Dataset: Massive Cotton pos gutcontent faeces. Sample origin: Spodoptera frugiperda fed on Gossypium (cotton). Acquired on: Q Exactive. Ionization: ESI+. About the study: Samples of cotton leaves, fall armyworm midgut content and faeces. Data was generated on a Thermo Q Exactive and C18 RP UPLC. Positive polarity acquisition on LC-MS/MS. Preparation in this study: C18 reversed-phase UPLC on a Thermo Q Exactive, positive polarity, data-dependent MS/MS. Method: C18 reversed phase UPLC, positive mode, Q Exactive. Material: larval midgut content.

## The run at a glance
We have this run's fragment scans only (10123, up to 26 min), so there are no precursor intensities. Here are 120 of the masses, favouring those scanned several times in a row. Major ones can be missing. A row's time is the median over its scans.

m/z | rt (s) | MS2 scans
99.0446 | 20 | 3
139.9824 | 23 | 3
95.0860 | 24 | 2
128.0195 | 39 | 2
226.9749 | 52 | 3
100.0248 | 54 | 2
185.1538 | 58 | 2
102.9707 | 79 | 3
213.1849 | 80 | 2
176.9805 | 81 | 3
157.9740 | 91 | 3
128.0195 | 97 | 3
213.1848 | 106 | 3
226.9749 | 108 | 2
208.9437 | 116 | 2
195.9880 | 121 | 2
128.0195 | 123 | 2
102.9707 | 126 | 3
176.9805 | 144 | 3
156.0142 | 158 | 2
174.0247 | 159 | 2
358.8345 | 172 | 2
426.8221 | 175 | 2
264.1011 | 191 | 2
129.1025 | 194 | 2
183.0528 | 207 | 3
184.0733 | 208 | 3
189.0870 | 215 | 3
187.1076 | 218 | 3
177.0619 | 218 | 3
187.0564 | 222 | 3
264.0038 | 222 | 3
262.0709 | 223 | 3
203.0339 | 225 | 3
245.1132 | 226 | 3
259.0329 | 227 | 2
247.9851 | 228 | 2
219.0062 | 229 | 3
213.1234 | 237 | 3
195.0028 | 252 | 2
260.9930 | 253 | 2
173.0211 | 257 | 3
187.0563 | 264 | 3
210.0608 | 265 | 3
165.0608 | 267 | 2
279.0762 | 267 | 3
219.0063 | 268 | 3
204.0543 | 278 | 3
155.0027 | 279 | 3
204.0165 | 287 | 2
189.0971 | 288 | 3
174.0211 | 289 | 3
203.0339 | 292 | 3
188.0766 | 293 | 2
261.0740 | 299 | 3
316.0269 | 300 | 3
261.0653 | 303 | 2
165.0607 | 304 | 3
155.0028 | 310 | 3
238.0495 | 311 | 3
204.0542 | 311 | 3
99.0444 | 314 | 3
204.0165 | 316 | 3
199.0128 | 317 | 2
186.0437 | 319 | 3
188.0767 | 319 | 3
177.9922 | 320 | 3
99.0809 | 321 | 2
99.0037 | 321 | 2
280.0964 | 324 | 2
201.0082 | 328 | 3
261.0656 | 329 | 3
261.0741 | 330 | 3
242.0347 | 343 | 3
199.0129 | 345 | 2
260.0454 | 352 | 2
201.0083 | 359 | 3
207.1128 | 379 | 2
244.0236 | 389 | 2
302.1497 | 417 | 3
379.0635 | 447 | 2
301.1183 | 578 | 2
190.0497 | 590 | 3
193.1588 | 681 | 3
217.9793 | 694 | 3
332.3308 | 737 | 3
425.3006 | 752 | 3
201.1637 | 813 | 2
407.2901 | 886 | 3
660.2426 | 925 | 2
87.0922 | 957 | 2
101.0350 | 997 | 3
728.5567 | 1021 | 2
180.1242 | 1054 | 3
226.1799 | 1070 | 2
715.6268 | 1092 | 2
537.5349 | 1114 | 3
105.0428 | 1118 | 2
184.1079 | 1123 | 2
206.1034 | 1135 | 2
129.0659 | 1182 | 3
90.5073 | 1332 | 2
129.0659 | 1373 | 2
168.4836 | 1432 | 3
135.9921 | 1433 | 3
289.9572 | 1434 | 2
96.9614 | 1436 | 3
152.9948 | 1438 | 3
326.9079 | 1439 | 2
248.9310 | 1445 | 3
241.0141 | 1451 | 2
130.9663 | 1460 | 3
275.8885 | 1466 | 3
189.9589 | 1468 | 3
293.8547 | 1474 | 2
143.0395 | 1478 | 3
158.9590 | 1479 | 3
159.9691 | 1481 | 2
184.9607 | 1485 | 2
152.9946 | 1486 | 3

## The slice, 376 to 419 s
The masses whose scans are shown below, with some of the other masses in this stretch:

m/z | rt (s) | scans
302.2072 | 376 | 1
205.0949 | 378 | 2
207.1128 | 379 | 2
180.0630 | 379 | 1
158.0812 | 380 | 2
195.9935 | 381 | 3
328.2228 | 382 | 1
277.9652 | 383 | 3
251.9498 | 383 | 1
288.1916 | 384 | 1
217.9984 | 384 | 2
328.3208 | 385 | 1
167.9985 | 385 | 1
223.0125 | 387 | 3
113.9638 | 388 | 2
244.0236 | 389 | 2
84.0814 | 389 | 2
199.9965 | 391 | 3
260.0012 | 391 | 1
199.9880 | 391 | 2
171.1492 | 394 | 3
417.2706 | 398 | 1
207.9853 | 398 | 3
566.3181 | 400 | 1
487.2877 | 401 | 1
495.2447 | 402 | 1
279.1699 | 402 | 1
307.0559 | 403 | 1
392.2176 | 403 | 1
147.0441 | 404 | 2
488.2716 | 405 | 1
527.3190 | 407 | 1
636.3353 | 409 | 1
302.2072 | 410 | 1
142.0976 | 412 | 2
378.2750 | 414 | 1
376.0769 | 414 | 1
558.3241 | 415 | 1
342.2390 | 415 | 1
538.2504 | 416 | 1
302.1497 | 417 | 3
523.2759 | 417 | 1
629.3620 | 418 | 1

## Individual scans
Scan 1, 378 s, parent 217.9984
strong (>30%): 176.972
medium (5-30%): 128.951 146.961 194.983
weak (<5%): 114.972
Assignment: Likely inorganic or metal-containing ion.

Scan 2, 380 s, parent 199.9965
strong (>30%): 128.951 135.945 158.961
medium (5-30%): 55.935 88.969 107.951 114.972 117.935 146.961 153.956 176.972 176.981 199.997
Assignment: Likely inorganic or metal-containing ion.

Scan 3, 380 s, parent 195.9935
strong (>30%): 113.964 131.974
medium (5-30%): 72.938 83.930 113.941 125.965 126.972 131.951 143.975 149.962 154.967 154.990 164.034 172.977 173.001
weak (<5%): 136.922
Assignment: Likely inorganic or metal-containing ion.

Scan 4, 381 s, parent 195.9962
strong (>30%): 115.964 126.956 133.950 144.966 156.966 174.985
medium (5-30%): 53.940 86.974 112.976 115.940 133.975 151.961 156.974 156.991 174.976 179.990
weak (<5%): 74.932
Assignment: Likely inorganic or metal-containing ion.

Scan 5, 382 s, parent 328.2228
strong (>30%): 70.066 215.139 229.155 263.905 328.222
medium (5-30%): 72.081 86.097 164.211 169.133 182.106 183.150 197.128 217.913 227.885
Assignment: Tentatively Diprotin B, CC(C)CC(NC(=O)C1CCCN1C(=O)C(N)C(C)C)C(=O)O or a related isomer (C16H29N3O4, [M+H]+).
Candidates for C16H29N3O4 [M+H]+, with the chance of each: Diprotin B, CC(C)CC(NC(=O)C1CCCN1C(=O)C(N)C(C)C)C(=O)O (0.30); CCC(C)C(NC(=O)C1CCCN1C(=O)C(N)C(C)C)C(=O)O (0.11); not listed (0.59)
Fragment ions: 328.222 C16H30N3O4+ (precursor); 229.155 C11H21N2O3+ (loss of C5H9NO); 215.139 C10H19N2O3+ (loss of C6H11NO); 197.128 C10H17N2O2+ (loss of C6H13NO2); 183.150 C10H19N2O+ (loss of C6H11NO3); 169.133 C9H17N2O+ (loss of C7H13NO3); 86.097 C5H12N+; 72.081 C4H10N+; 70.066 C4H8N+

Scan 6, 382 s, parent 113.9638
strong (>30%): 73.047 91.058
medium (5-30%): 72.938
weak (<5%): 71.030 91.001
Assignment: Likely iron adduct ion: FeC2H4NO+. A better scan would help confirm this.

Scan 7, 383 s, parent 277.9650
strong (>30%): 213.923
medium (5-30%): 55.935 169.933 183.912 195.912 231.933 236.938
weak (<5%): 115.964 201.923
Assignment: Likely inorganic or metal-containing ion.

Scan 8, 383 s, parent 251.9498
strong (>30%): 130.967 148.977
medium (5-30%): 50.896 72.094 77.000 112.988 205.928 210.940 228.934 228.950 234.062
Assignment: Likely inorganic or metal-containing ion.

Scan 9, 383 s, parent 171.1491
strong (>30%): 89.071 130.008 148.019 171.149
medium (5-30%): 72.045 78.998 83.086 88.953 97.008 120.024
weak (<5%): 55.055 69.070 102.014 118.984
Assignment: The ion is C9H19N2O+.

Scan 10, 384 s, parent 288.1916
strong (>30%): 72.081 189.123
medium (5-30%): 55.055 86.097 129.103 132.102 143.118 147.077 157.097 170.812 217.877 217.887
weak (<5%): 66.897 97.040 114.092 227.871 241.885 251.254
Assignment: C13H26N3O4+; most likely C13H25N3O4 as [M+H]+. No structure assigned. Likely class: Polypeptides.
Candidates for C13H25N3O4 [M+H]+, with the chance of each: Val-Gly-Ile, CCC(C)C(NC(=O)CNC(=O)C(N)C(C)C)C(=O)O (0.36); Val-Gly-Leu, CC(C)CC(NC(=O)CNC(=O)C(N)C(C)C)C(=O)O (0.09); not listed (0.55)
Fragment ions: 189.123 C8H17N2O3+ (loss of C5H9NO); 157.097 C7H13N2O2+ (loss of C6H13NO2); 147.077 C5H11N2O3+ (loss of C8H15NO); 143.118 C7H15N2O+ (loss of C6H11NO3); 132.102 C6H14NO2+ (loss of C7H12N2O2); 129.103 C6H13N2O+ (loss of C7H13NO3); 114.092 C6H12NO+ (loss of C7H14N2O3); 97.040 C4H5N2O+ (loss of C9H21NO3); 86.097 C5H12N+; 72.081 C4H10N+; 55.055 C4H7+

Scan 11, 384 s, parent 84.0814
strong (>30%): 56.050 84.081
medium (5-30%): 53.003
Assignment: The ion is C5H10N+.
Candidates for C5H9N [M+H]+, with the chance of each: Pentanenitrile, CCCCC#N (0.16); 2-methyl-3-methylideneazetidine, C=C1CNC1C (0.04); not listed (0.80)
Fragment ions: 84.081 C5H10N+ (precursor); 56.050 C3H6N+ (loss of C2H4)

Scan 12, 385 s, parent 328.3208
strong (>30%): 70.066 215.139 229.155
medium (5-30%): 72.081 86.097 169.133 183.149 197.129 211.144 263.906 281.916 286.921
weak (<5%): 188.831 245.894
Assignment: Tentative composition C20H42NO2+. Some main peaks are unassigned, so the spectrum may be mixed.

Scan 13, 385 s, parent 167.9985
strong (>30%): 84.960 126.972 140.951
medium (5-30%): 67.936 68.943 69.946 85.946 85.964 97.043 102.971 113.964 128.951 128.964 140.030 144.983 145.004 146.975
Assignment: Likely inorganic or metal-containing ion.

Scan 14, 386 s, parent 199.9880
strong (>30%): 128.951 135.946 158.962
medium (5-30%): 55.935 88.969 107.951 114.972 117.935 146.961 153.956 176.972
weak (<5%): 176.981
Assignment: Likely inorganic or metal-containing ion.

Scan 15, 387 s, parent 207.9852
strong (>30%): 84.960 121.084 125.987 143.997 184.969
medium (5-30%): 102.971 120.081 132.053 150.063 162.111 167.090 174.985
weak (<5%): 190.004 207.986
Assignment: Likely inorganic or metal-containing ion. A better scan would help confirm this.

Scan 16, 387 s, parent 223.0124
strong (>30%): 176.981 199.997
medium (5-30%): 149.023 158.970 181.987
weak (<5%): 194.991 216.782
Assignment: Likely metal adduct ion.

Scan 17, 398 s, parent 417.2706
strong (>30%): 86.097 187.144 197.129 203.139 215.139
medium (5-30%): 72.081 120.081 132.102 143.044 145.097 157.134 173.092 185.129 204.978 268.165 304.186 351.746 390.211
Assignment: C19H37N4O6+; most likely C19H36N4O6 as [M+H]+. No structure assigned. Likely class: Polypeptides.
Fragment ions: 268.165 C13H22N3O3+ (loss of C6H15NO3); 203.139 C9H19N2O3+; 197.129 C10H17N2O2+; 187.144 C9H19N2O2+; 185.129 C9H17N2O2+; 173.092 C7H13N2O3+; 157.134 C8H17N2O+; 145.097 C6H13N2O2+; 132.102 C6H14NO2+; 120.081 C8H10N+; 86.097 C5H12N+; 72.081 C4H10N+

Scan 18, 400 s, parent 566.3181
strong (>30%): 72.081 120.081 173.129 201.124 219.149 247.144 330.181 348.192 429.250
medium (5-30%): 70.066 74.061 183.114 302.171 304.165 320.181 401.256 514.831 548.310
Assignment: C27H44N5O8+; most likely C27H43N5O8 as [M+H]+. No structure assigned.
Candidates for C27H43N5O8 [M+H]+, with the chance of each: CC(C)C(NC(=O)C(N)Cc1ccccc1)C(=O)NC(C(=O)NC(C(=O)NC(C(=O)O)C(C)O)C(C)C)C(C)O (in silico) (0.15); CC(C)C(NC(=O)C(NC(=O)C(NC(=O)C(NC(=O)C(N)Cc1ccccc1)C(C)C)C(C)O)C(C)O)C(=O)O (in silico) (0.03); not listed (0.82)
Fragment ions: 548.310 C27H42N5O7+ (loss of H2O); 348.192 C18H26N3O4+; 330.181 C18H24N3O3+; 302.171 C13H24N3O5+; 247.144 C14H19N2O2+; 219.149 C13H19N2O+; 201.124 C9H17N2O3+; 183.114 C9H15N2O2+; 173.129 C8H17N2O2+; 120.081 C8H10N+; 74.061 C3H8NO+; 72.081 C4H10N+; 70.066 C4H8N+

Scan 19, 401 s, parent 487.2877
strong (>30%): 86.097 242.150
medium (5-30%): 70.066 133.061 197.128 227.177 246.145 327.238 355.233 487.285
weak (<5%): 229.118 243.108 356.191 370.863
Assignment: C21H39N6O7+; most likely C21H38N6O7 as [M+H]+. No structure assigned. Likely class: Polypeptides.
Fragment ions: 487.285 C21H39N6O7+ (precursor); 246.145 C10H20N3O4+; 242.150 C11H20N3O3+; 227.177 C12H23N2O2+; 197.128 C10H17N2O2+; 133.061 C4H9N2O3+; 86.097 C5H12N+; 70.066 C4H8N+

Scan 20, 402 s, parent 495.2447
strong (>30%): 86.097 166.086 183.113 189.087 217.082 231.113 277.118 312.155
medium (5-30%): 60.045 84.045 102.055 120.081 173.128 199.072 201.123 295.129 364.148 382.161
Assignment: C23H35N4O8+; most likely C23H34N4O8 as [M+H]+. No structure assigned. Likely class: Polypeptides.
Fragment ions: 382.161 C17H24N3O7+ (loss of C6H11NO); 312.155 C14H22N3O5+ (loss of C9H13NO3); 295.129 C14H19N2O5+; 231.113 C13H15N2O2+; 201.123 C9H17N2O3+; 199.072 C8H11N2O4+; 189.087 C7H13N2O4+; 183.113 C9H15N2O2+; 173.128 C8H17N2O2+; 166.086 C9H12NO2+; 120.081 C8H10N+; 102.055 C4H8NO2+; 86.097 C5H12N+; 84.045 C4H6NO+; 60.045 C2H6NO+

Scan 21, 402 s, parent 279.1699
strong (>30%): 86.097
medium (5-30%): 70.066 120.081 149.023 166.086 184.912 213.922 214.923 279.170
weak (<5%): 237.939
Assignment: C15H23N2O3+; most likely C15H22N2O3 as [M+H]+. No structure assigned. Likely class: Carboxylic acids and derivatives.
Candidates for C15H22N2O3 [M+H]+, with the chance of each: H-Leu-Phe-OH, CC(C)CC(N)C(=O)NC(Cc1ccccc1)C(=O)O (0.08); H-Ile-Phe, CCC(C)C(N)C(=O)NC(Cc1ccccc1)C(=O)O (0.04); not listed (0.88)
Fragment ions: 279.170 C15H23N2O3+ (precursor); 166.086 C9H12NO2+ (loss of C6H11NO); 149.023 C8H5O3+ (loss of C7H18N2); 120.081 C8H10N+ (loss of C7H13NO3); 86.097 C5H12N+ (loss of C10H11NO3); 70.066 C4H8N+

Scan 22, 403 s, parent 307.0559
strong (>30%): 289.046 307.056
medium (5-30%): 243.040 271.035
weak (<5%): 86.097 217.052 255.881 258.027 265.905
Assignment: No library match. Candidate ion formulas, none certain: C13H11N2O7+ 0.85. The first would be C13H10N2O7 as [M+H]+. Assuming C13H11N2O7+: fragments: 289.046 C13H9N2O6+, 271.035 C13H7N2O5+, 243.040 C12H7N2O4+. Mass differences fit H2O to 289.046, 2 H2O to 271.035, CH2O2 + H2O to 243.040.

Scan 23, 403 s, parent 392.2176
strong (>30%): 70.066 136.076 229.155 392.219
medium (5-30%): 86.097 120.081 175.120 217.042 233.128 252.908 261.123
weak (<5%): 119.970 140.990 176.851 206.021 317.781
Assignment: Tentatively Tyr-Pro-Ile, CCC(C)C(NC(=O)C1CCCN1C(=O)C(N)Cc1ccc(O)cc1)C(=O)O or a related isomer (C20H29N3O5, [M+H]+).
Candidates for C20H29N3O5 [M+H]+, with the chance of each: Tyr-Pro-Ile, CCC(C)C(NC(=O)C1CCCN1C(=O)C(N)Cc1ccc(O)cc1)C(=O)O (0.18); Tyr-Pro-Leu, CC(C)CC(NC(=O)C1CCCN1C(=O)C(N)Cc1ccc(O)cc1)C(=O)O (0.18); not listed (0.64)
Fragment ions: 392.219 C20H30N3O5+ (precursor); 233.128 C13H17N2O2+ (loss of C7H13NO3); 229.155 C11H21N2O3+ (loss of C9H9NO2); 136.076 C8H10NO+; 120.081 C8H10N+; 86.097 C5H12N+; 70.066 C4H8N+

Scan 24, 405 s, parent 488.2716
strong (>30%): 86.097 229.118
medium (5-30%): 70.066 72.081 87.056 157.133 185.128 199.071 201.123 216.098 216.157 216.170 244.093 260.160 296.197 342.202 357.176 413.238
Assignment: C21H38N5O8+; most likely C21H37N5O8 as [M+H]+. No structure assigned. Likely class: Polypeptides.
Fragment ions: 342.202 C16H28N3O5+ (loss of C5H10N2O3); 296.197 C15H26N3O3+ (loss of C6H12N2O5); 244.093 C9H14N3O5+; 229.118 C10H17N2O4+; 216.098 C8H14N3O4+; 201.123 C9H17N2O3+; 199.071 C8H11N2O4+; 185.128 C9H17N2O2+; 157.133 C8H17N2O+; 87.056 C3H7N2O+; 86.097 C5H12N+; 72.081 C4H10N+; 70.066 C4H8N+

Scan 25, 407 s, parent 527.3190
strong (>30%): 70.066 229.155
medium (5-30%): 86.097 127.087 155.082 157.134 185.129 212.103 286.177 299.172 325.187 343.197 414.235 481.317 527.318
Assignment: C24H43N6O7+; most likely C24H42N6O7 as [M+H]+. No structure assigned. Likely class: Polypeptides.
Fragment ions: 527.318 C24H43N6O7+ (precursor); 481.317 C23H41N6O5+ (loss of CH2O2); 414.235 C18H32N5O6+ (loss of C6H11NO); 343.197 C15H27N4O5+ (loss of C9H16N2O2); 299.172 C13H23N4O4+; 286.177 C13H24N3O4+; 229.155 C11H21N2O3+; 212.103 C9H14N3O3+; 185.129 C9H17N2O2+; 157.134 C8H17N2O+; 155.082 C7H11N2O2+; 127.087 C6H11N2O+; 86.097 C5H12N+; 70.066 C4H8N+

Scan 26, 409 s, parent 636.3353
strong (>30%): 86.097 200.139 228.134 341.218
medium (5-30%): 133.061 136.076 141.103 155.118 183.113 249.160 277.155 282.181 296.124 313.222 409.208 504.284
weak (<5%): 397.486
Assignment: C29H46N7O9+; most likely C29H45N7O9 as [M+H]+. No structure assigned.
Fragment ions: 504.284 C25H38N5O6+ (loss of C4H8N2O3); 296.124 C11H16N6O4+•; 249.160 C14H21N2O2+; 228.134 C10H18N3O3+; 200.139 C9H18N3O2+; 183.113 C9H15N2O2+; 155.118 C8H15N2O+; 141.103 C7H13N2O+; 136.076 C8H10NO+; 133.061 C4H9N2O3+; 86.097 C5H12N+

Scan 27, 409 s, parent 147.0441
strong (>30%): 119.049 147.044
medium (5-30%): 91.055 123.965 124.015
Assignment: The ion is C9H7O2+.
Fragment ions: 147.044 C9H7O2+ (precursor); 119.049 C8H7O+ (loss of CO); 91.055 C7H7+ (loss of C2O2)

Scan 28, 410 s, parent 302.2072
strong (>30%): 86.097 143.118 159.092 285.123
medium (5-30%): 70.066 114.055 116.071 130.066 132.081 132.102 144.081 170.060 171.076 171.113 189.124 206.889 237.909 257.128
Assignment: C14H28N3O4+; most likely C14H27N3O4 as [M+H]+. No structure assigned.
Fragment ions: 189.124 C8H17N2O3+ (loss of C6H11NO); 171.113 C8H15N2O2+ (loss of C6H13NO2); 171.076 C7H11N2O3+ (loss of C7H17NO); 159.092 C10H11N2+; 144.081 C10H10N+; 143.118 C7H15N2O+ (loss of C7H13NO3); 132.102 C6H14NO2+ (loss of C8H14N2O2); 132.081 C9H10N+; 130.066 C9H8N+; 116.071 C5H10NO2+ (loss of C9H18N2O2); 114.055 C5H8NO2+ (loss of C9H20N2O2); 86.097 C5H12N+; 70.066 C4H8N+

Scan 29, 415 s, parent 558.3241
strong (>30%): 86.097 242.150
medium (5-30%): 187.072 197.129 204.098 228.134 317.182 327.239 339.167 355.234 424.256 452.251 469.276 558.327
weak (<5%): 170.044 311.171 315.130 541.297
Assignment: C24H44N7O8+; most likely C24H43N7O8 as [M+H]+. No structure assigned.
Fragment ions: 558.327 C24H44N7O8+ (precursor); 452.251 C21H34N5O6+ (loss of C3H10N2O2); 424.256 C20H34N5O5+ (loss of C4H10N2O3); 339.167 C15H23N4O5+; 242.150 C11H20N3O3+; 228.134 C10H18N3O3+; 204.098 C7H14N3O4+; 197.129 C10H17N2O2+; 187.072 C7H11N2O4+; 170.044 C7H8NO4+; 86.097 C5H12N+

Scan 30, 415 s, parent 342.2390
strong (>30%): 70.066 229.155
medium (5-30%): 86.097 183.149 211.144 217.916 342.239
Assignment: Putatively diprotin A (C17H31N3O4, [M+H]+): CCC(C)C(N)C(=O)N1CCCC1C(=O)NC(C(=O)O)C(C)CC Stereochemistry is not determined.
Fragment ions: 342.239 C17H32N3O4+ (precursor); 229.155 C11H21N2O3+ (loss of C6H11NO); 211.144 C11H19N2O2+ (loss of C6H13NO2); 183.149 C10H19N2O+ (loss of C7H13NO3); 86.097 C5H12N+; 70.066 C4H8N+

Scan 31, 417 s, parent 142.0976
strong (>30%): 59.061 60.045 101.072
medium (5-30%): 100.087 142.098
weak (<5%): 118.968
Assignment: The ion is C6H12N3O+. Likely class: Carboxylic acids and derivatives.
Fragment ions: 142.098 C6H12N3O+ (precursor); 101.072 C4H9N2O+ (loss of C2H3N); 100.087 C4H10N3+ (loss of C2H2O); 60.045 C2H6NO+ (loss of C4H6N2); 59.061 C2H7N2+ (loss of C4H5NO)

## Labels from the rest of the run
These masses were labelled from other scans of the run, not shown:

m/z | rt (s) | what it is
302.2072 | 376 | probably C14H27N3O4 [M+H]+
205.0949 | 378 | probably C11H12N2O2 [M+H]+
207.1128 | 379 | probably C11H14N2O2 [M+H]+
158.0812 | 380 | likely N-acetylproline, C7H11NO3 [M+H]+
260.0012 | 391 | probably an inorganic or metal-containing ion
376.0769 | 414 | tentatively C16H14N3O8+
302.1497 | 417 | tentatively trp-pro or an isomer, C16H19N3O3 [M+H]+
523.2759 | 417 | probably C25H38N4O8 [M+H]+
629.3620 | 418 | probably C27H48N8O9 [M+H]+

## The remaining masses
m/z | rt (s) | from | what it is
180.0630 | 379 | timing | probably [M+Na]+ of the molecule that gives 158.0812 (likely N-acetylproline)
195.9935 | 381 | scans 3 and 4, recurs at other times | probably an inorganic or metal-containing ion (perhaps background, or a peak's tail)
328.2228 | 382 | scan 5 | tentatively Diprotin B or an isomer, C16H29N3O4 [M+H]+
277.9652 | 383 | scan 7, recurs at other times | probably an inorganic or metal-containing ion (perhaps background, or a peak's tail)
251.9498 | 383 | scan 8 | probably an inorganic or metal-containing ion
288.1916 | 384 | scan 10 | probably C13H25N3O4 [M+H]+
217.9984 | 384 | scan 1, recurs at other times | probably an inorganic or metal-containing ion (perhaps background, or a peak's tail)
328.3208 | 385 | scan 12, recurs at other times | tentatively C20H42NO2+ (the spectrum may be mixed) (perhaps background, or a peak's tail)
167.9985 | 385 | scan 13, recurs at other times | probably an inorganic or metal-containing ion (perhaps background, or a peak's tail)
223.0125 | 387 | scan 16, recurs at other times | probably a metal adduct ion (perhaps background, or a peak's tail)
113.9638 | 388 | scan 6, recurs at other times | probably an iron adduct ion (perhaps background, or a peak's tail)
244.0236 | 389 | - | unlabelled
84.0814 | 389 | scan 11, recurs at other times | C5H10N+ (perhaps background, or a peak's tail)
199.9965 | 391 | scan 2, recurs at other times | probably an inorganic or metal-containing ion (perhaps background, or a peak's tail)
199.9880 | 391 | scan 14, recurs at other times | probably an inorganic or metal-containing ion (perhaps background, or a peak's tail)
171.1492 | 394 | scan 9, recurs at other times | probably C9H19N2O+ (perhaps background, or a peak's tail)
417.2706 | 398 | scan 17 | probably C19H36N4O6 [M+H]+
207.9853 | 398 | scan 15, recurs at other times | probably an inorganic or metal-containing ion (perhaps background, or a peak's tail)
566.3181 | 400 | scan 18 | probably C27H43N5O8 [M+H]+
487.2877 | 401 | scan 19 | probably C21H38N6O7 [M+H]+
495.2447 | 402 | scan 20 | probably C23H34N4O8 [M+H]+
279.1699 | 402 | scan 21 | probably C15H22N2O3 [M+H]+
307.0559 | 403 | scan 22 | unlabelled
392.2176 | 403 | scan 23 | tentatively Tyr-Pro-Ile or an isomer, C20H29N3O5 [M+H]+
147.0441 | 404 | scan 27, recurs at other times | C9H7O2+ (perhaps background, or a peak's tail)
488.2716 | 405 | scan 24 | probably C21H37N5O8 [M+H]+
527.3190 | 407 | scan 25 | probably C24H42N6O7 [M+H]+
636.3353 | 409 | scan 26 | probably C29H45N7O9 [M+H]+
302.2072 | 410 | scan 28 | probably C14H27N3O4 [M+H]+
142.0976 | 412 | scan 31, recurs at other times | C6H12N3O+ (perhaps background, or a peak's tail)
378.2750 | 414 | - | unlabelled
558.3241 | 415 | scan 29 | probably C24H43N7O8 [M+H]+
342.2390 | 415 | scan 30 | putatively diprotin A or an isomer, C17H31N3O4 [M+H]+
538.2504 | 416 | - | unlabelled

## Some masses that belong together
- At 380 s, 2 masses probably come from one molecule, likely N-acetylproline (C7H11NO3): 158.0812 [M+H]+ and 180.0630 [M+Na]+.